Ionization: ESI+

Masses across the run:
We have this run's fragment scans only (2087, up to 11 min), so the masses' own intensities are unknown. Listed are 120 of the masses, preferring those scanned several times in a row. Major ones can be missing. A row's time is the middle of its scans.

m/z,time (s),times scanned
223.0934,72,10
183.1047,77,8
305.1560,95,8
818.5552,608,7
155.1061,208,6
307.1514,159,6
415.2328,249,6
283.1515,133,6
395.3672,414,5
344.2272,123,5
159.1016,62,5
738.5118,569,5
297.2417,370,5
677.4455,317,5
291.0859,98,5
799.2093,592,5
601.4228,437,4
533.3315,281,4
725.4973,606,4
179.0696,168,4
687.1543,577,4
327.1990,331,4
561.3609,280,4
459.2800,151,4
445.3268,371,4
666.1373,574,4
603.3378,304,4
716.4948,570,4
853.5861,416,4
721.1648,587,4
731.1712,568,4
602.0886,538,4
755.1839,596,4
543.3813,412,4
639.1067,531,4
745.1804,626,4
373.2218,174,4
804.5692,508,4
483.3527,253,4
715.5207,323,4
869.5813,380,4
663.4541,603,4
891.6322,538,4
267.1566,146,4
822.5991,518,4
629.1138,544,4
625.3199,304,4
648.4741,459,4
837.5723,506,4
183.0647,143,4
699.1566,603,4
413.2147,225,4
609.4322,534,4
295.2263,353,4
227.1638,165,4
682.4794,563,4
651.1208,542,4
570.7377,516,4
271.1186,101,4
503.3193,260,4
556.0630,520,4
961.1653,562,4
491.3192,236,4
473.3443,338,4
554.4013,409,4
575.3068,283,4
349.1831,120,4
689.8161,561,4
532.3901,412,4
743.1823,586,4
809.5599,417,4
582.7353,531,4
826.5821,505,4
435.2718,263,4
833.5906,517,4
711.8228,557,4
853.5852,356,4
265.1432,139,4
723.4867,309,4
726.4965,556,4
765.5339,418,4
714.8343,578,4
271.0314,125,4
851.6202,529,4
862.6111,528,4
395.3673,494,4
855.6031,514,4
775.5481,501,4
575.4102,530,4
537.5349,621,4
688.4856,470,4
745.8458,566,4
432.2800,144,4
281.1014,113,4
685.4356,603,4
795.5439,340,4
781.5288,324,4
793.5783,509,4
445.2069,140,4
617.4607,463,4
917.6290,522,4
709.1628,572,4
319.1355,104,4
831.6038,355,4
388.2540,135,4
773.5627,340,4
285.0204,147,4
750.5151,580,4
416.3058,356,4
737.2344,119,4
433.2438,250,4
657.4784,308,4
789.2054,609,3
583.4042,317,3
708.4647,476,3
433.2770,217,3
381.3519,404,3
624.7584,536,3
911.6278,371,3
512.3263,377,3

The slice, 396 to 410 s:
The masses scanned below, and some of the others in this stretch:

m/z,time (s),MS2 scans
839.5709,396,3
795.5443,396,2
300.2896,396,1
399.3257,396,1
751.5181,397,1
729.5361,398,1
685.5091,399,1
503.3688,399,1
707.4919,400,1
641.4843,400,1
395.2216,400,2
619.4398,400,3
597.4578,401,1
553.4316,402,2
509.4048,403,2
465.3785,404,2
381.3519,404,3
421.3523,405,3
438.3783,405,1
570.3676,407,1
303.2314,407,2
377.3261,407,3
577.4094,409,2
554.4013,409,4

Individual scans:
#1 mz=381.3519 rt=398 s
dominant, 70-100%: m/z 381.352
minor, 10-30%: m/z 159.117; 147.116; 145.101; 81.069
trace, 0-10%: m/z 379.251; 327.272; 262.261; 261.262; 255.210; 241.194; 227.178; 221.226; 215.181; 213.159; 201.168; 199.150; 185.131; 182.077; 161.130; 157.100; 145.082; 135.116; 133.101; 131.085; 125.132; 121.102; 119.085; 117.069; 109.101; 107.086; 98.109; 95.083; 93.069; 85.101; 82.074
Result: Ion formula probably C28H45+.
Annotated peaks: 81.069 = C6H9+; 85.101 = C6H13+; 93.069 = C7H9+; 109.101 = C8H13+; 117.069 = C9H9+; 119.085 = C9H11+; 125.132 = C9H17+; 131.085 = C10H11+; 133.101 = C10H13+; 135.116 = C10H15+; 145.101 = C11H13+; 147.116 = C11H15+; 185.131 = C14H17+; 221.226 = C16H29+; 227.178 = C17H23+; 241.194 = C18H25+; 255.210 = C19H27+; 381.352 = precursor

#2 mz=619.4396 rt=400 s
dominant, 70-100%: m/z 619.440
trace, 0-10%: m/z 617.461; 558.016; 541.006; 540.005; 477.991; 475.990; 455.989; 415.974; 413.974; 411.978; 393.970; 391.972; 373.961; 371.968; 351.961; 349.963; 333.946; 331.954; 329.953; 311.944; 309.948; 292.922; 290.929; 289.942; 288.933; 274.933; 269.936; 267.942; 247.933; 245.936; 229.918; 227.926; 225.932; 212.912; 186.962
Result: Composition C31H64NaO10+; not identified further. Another ion of the same compound would help confirm this.

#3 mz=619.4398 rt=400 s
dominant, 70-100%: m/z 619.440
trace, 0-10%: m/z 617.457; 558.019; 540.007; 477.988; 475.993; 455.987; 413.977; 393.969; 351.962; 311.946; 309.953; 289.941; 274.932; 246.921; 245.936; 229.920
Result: Composition C31H64NaO10+; not identified further. Another ion of the same compound would help confirm this.

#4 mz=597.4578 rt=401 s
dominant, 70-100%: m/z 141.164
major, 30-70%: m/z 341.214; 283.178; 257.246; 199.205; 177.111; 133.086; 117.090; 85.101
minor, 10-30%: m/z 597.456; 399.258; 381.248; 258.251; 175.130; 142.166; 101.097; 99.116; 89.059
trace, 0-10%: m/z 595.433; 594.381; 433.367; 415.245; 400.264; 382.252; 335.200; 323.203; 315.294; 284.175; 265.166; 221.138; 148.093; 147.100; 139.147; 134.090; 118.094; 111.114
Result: Likely CCCCCCCCCCOCC(C)OCC(C)OCC(C)OCCOCCOCCOCCOCCOCCO or a close isomer (C31H64O10, [M+H]+). Likely class: Organooxygen compounds.
Annotated peaks: 85.101 = C6H13+; 89.059 = C4H9O2+; 99.116 = C7H15+; 117.090 = C6H13O2+; 133.086 = C6H13O3+; 139.147 = C10H19+; 141.164 = C10H21+; 177.111 = C8H17O4+; 199.205 = C13H27O+; 221.138 = C10H21O5+; 257.246 = C16H33O2+; 381.248 = C18H37O8+; 399.258 = C18H39O9+; 433.367 = C28H49O3+; 597.456 = precursor

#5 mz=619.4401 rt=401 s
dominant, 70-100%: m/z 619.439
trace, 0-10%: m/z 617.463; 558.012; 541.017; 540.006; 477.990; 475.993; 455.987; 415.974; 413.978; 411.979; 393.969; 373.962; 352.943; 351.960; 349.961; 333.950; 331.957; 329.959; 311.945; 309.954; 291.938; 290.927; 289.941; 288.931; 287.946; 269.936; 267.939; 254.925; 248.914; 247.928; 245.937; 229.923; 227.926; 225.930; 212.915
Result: Comes out with scan 4, and the two masses fit one molecule, C31H64O10, as [M+H]+ there and [M+Na]+ here. That would make the ion C31H64NaO10+.

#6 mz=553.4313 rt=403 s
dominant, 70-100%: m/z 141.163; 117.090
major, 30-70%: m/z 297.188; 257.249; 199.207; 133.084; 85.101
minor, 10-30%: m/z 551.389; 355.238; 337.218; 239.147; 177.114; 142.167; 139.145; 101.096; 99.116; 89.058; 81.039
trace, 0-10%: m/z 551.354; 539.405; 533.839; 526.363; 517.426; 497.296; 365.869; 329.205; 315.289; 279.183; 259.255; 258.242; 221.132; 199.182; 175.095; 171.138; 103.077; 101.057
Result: Ion formula probably C29H61O9+. This scan alone may not settle the call.

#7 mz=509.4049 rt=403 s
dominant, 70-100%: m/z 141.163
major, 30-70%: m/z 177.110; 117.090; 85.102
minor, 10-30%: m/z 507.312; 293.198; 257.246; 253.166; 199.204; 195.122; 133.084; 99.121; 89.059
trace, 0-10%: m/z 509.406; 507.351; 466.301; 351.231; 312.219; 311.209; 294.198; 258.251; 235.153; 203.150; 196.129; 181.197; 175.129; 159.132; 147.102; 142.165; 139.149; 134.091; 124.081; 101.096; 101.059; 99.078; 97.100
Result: Ion C27H57O8+, likely [M+H]+ of C27H56O8; structure open. This scan alone may not settle the call.
Annotated peaks: 85.102 = C6H13+; 97.100 = C7H13+; 101.059 = C5H9O2+; 101.096 = C6H13O+; 117.090 = C6H13O2+; 141.163 = C10H21+; 195.122 = C8H19O5+; 235.153 = C11H23O5+; 257.246 = C16H33O2+; 509.406 = precursor

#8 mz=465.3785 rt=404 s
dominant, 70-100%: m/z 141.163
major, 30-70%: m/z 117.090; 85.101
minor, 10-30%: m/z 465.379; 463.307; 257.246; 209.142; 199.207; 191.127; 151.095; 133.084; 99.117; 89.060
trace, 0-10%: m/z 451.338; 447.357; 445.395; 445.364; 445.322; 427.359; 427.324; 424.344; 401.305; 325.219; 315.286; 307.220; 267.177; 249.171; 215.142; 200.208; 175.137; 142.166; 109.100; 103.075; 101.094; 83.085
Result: Ion C25H53O7+, likely [M+H]+ of C25H52O7; structure open. This scan alone may not settle the call.
Annotated peaks: 83.085 = C6H11+; 85.101 = C6H13+; 99.117 = C7H15+; 103.075 = C5H11O2+; 117.090 = C6H13O2+; 141.163 = C10H21+; 191.127 = C9H19O4+; 215.142 = C15H19O+; 257.246 = C16H33O2+; 465.379 = precursor
Ranked candidates for C25H52O7 [M+H]+: 0.31 CCCCCCCCCCCCCOCCOCCOCCOCCOCCOCCO; 0.03 CCCCCCC(CCCCC)COCCOCCOCCOCCOCCOCCO; 0.03 CCCCCCCC(CCCCC)OCCOCCOCCOCCOCCOCCO; 0.63 something else

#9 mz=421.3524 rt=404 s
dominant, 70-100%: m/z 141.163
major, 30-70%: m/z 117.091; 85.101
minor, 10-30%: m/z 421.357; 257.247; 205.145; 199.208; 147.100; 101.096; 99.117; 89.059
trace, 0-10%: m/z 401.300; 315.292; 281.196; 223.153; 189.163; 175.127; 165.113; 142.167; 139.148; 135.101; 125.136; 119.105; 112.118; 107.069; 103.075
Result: Ion C23H49O6+, likely [M+H]+ of C23H48O6; structure open.
Annotated peaks: 85.101 = C6H13+; 99.117 = C7H15+; 101.096 = C6H13O+; 117.091 = C6H13O2+; 141.163 = C10H21+; 165.113 = C7H17O4+; 223.153 = C10H23O5+; 257.247 = C16H33O2+; 281.196 = C13H29O6+
Ranked candidates for C23H48O6 [M+H]+: 0.10 CCCCCCCCCCOCC(C)OCC(C)OCC(C)OCCOCCO (in silico); 0.90 something else

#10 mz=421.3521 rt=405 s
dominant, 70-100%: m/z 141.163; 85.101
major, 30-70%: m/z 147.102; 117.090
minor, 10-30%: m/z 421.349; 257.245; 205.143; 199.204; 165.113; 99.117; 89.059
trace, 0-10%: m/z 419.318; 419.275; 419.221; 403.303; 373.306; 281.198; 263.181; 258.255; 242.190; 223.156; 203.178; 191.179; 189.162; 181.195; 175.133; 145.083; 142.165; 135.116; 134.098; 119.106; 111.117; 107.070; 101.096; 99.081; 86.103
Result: Ion C23H49O6+, likely [M+H]+ of C23H48O6; structure open.
Annotated peaks: 85.101 = C6H13+; 99.081 = C6H11O+; 99.117 = C7H15+; 101.096 = C6H13O+; 107.070 = C4H11O3+; 117.090 = C6H13O2+; 119.106 = C6H15O2+; 141.163 = C10H21+; 147.102 = C7H15O3+; 181.195 = C13H25+; 191.179 = C14H23+; 199.204 = C13H27O+; 205.143 = C10H21O4+; 421.349 = precursor
Ranked candidates for C23H48O6 [M+H]+: 0.10 CCCCCCCCCCOCC(C)OCC(C)OCC(C)OCCOCCO (in silico); 0.90 something else

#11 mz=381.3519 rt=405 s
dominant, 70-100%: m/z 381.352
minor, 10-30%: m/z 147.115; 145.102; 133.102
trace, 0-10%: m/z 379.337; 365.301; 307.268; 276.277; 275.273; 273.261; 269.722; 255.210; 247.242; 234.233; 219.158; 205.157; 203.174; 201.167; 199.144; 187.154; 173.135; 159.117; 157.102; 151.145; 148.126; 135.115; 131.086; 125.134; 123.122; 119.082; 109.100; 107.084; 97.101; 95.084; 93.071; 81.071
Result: Ion formula probably C28H45+.
Annotated peaks: 81.071 = C6H9+; 95.084 = C7H11+; 97.101 = C7H13+; 109.100 = C8H13+; 131.086 = C10H11+; 133.102 = C10H13+; 135.115 = C10H15+; 145.102 = C11H13+; 147.115 = C11H15+; 157.102 = C12H13+; 159.117 = C12H15+; 247.242 = C18H31+; 255.210 = C19H27+; 275.273 = C20H35+; 381.352 = precursor

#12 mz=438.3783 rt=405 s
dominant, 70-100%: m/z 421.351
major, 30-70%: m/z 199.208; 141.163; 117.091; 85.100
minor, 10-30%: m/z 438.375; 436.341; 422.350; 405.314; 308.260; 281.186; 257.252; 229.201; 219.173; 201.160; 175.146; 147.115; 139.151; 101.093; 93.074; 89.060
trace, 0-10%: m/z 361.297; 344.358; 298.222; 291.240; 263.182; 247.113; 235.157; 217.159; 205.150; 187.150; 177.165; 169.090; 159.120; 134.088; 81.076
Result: Comes out with scan 9, and the two masses fit one molecule, C23H48O6, as [M+H]+ there and [M+NH4]+ here. So this ion is probably C23H52NO6+.
Annotated peaks: 85.100 = C6H13+; 117.091 = C6H13O2+; 141.163 = C10H21+; 219.173 = C15H23O+; 421.351 = C23H49O6+ (NH3 lost); 438.375 = precursor

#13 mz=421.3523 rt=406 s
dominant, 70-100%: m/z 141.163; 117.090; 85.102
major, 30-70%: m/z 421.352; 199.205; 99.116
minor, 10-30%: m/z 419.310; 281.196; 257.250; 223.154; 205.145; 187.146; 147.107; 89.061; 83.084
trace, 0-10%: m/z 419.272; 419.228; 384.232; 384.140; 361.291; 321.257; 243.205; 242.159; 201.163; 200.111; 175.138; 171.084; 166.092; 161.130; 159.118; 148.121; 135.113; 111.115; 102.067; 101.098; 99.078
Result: Ion C23H49O6+, likely [M+H]+ of C23H48O6; structure open. This scan alone may not settle the call.
Annotated peaks: 85.102 = C6H13+; 99.116 = C7H15+; 117.090 = C6H13O2+; 141.163 = C10H21+; 199.205 = C13H27O+; 201.163 = C15H21+; 223.154 = C10H23O5+; 281.196 = C13H29O6+; 421.352 = precursor

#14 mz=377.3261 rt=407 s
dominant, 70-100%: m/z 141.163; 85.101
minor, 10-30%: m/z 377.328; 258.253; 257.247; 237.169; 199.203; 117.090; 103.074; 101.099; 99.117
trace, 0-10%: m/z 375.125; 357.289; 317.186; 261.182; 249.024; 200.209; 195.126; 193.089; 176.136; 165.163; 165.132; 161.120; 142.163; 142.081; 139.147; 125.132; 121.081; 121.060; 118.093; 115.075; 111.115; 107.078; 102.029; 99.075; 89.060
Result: Ion C21H45O5+, likely [M+H]+ of C21H44O5; structure open. Likely class: Organooxygen compounds.
Annotated peaks: 85.101 = C6H13+; 99.117 = C7H15+; 103.074 = C5H11O2+; 117.090 = C6H13O2+; 125.132 = C9H17+; 139.147 = C10H19+; 141.163 = C10H21+; 165.163 = C12H21+; 237.169 = C11H25O5+; 257.247 = C16H33O2+; 377.328 = precursor

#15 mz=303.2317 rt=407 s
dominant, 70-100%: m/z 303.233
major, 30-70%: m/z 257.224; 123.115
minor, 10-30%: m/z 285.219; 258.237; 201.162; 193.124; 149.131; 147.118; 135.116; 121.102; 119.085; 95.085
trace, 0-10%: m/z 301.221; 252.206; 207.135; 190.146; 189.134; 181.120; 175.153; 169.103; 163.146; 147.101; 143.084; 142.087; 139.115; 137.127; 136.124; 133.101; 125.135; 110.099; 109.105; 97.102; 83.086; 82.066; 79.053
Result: Losses from the precursor: H2O to 285.219. By mass alone: 149.131 C11H17+, 133.101 C10H13+, 119.085 C9H11+, 95.085 C7H11+, 83.086 C6H11+.

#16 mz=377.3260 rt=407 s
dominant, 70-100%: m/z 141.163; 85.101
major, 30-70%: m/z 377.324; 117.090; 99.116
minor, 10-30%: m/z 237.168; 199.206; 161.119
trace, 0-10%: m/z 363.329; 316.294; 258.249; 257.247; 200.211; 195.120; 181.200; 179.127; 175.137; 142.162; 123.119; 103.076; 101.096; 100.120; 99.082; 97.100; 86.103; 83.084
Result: Ion C21H45O5+, likely [M+H]+ of C21H44O5; structure open. This scan alone may not settle the call.
Annotated peaks: 85.101 = C6H13+; 97.100 = C7H13+; 99.116 = C7H15+; 101.096 = C6H13O+; 117.090 = C6H13O2+; 141.163 = C10H21+; 179.127 = C8H19O4+; 237.168 = C11H25O5+; 257.247 = C16H33O2+; 377.324 = precursor
Ranked candidates for C21H44O5 [M+H]+: 0.10 2-[2-[2-(2-tridecoxyethoxy)ethoxy]ethoxy]ethanol, CCCCCCCCCCCCCOCCOCCOCCOCCO; 0.90 something else

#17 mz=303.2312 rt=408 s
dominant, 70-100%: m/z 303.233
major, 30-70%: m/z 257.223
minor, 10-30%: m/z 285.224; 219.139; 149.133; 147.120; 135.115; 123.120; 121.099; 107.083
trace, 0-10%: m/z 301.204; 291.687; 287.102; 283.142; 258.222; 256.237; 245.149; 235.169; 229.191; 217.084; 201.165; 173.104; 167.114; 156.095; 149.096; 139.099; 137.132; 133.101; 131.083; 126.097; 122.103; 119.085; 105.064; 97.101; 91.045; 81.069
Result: Composition C20H31O2+; not identified further.

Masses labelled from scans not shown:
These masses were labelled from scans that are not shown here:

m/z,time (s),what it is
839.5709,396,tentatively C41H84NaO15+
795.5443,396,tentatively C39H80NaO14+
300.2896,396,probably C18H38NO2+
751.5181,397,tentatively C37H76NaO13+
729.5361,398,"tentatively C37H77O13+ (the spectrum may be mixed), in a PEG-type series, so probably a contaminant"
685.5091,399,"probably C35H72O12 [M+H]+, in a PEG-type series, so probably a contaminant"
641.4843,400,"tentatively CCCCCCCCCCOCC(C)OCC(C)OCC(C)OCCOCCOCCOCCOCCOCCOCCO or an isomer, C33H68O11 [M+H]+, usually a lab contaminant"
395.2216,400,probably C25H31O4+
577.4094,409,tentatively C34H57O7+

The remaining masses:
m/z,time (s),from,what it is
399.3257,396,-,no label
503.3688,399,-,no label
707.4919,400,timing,"probably [M+Na]+ of the molecule that gives 685.5091 (C35H72O12), in a PEG-type series, so probably a contaminant"
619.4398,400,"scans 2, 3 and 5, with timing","probably [M+Na]+ of the molecule that gives 597.4578 (C31H64O10), usually a lab contaminant"
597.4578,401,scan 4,"likely CCCCCCCCCCOCC(C)OCC(C)OCC(C)OCCOCCOCCOCCOCCOCCO or an isomer, C31H64O10 [M+H]+, usually a lab contaminant"
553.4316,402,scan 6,"tentatively C29H61O9+, in a PEG-type series, so probably a contaminant"
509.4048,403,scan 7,"probably C27H56O8 [M+H]+, in a PEG-type series, so probably a contaminant"
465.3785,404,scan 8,"probably C25H52O7 [M+H]+, in a PEG-type series, so probably a contaminant"
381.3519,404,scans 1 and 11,tentatively C28H45+
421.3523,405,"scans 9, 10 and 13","probably C23H48O6 [M+H]+, in a PEG-type series, so probably a contaminant"
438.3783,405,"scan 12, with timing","probably [M+NH4]+ of the molecule that gives 421.3523 (C23H48O6), in a PEG-type series, so probably a contaminant"
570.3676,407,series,"probably an ethoxylated polymer, one of a series with steps of C2H4O"
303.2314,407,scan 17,probably C20H31O2+
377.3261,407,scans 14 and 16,"probably C21H44O5 [M+H]+, in a PEG-type series, so probably a contaminant"
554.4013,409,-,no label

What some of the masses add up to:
- At 399 s, 2 masses probably come from one molecule, C35H72O12, in a PEG-type series, so probably a contaminant: 685.5091 [M+H]+ and 707.4919 [M+Na]+.
- At 401 s, 2 masses probably come from one molecule, likely CCCCCCCCCCOCC(C)OCC(C)OCC(C)OCCOCCOCCOCCOCCOCCO or an isomer (C31H64O10), usually a lab contaminant: 597.4578 [M+H]+ and 619.4398 [M+Na]+.
- At 405 s, 2 masses probably come from one molecule, C23H48O6, in a PEG-type series, so probably a contaminant: 421.3523 [M+H]+ and 438.3783 [M+NH4]+.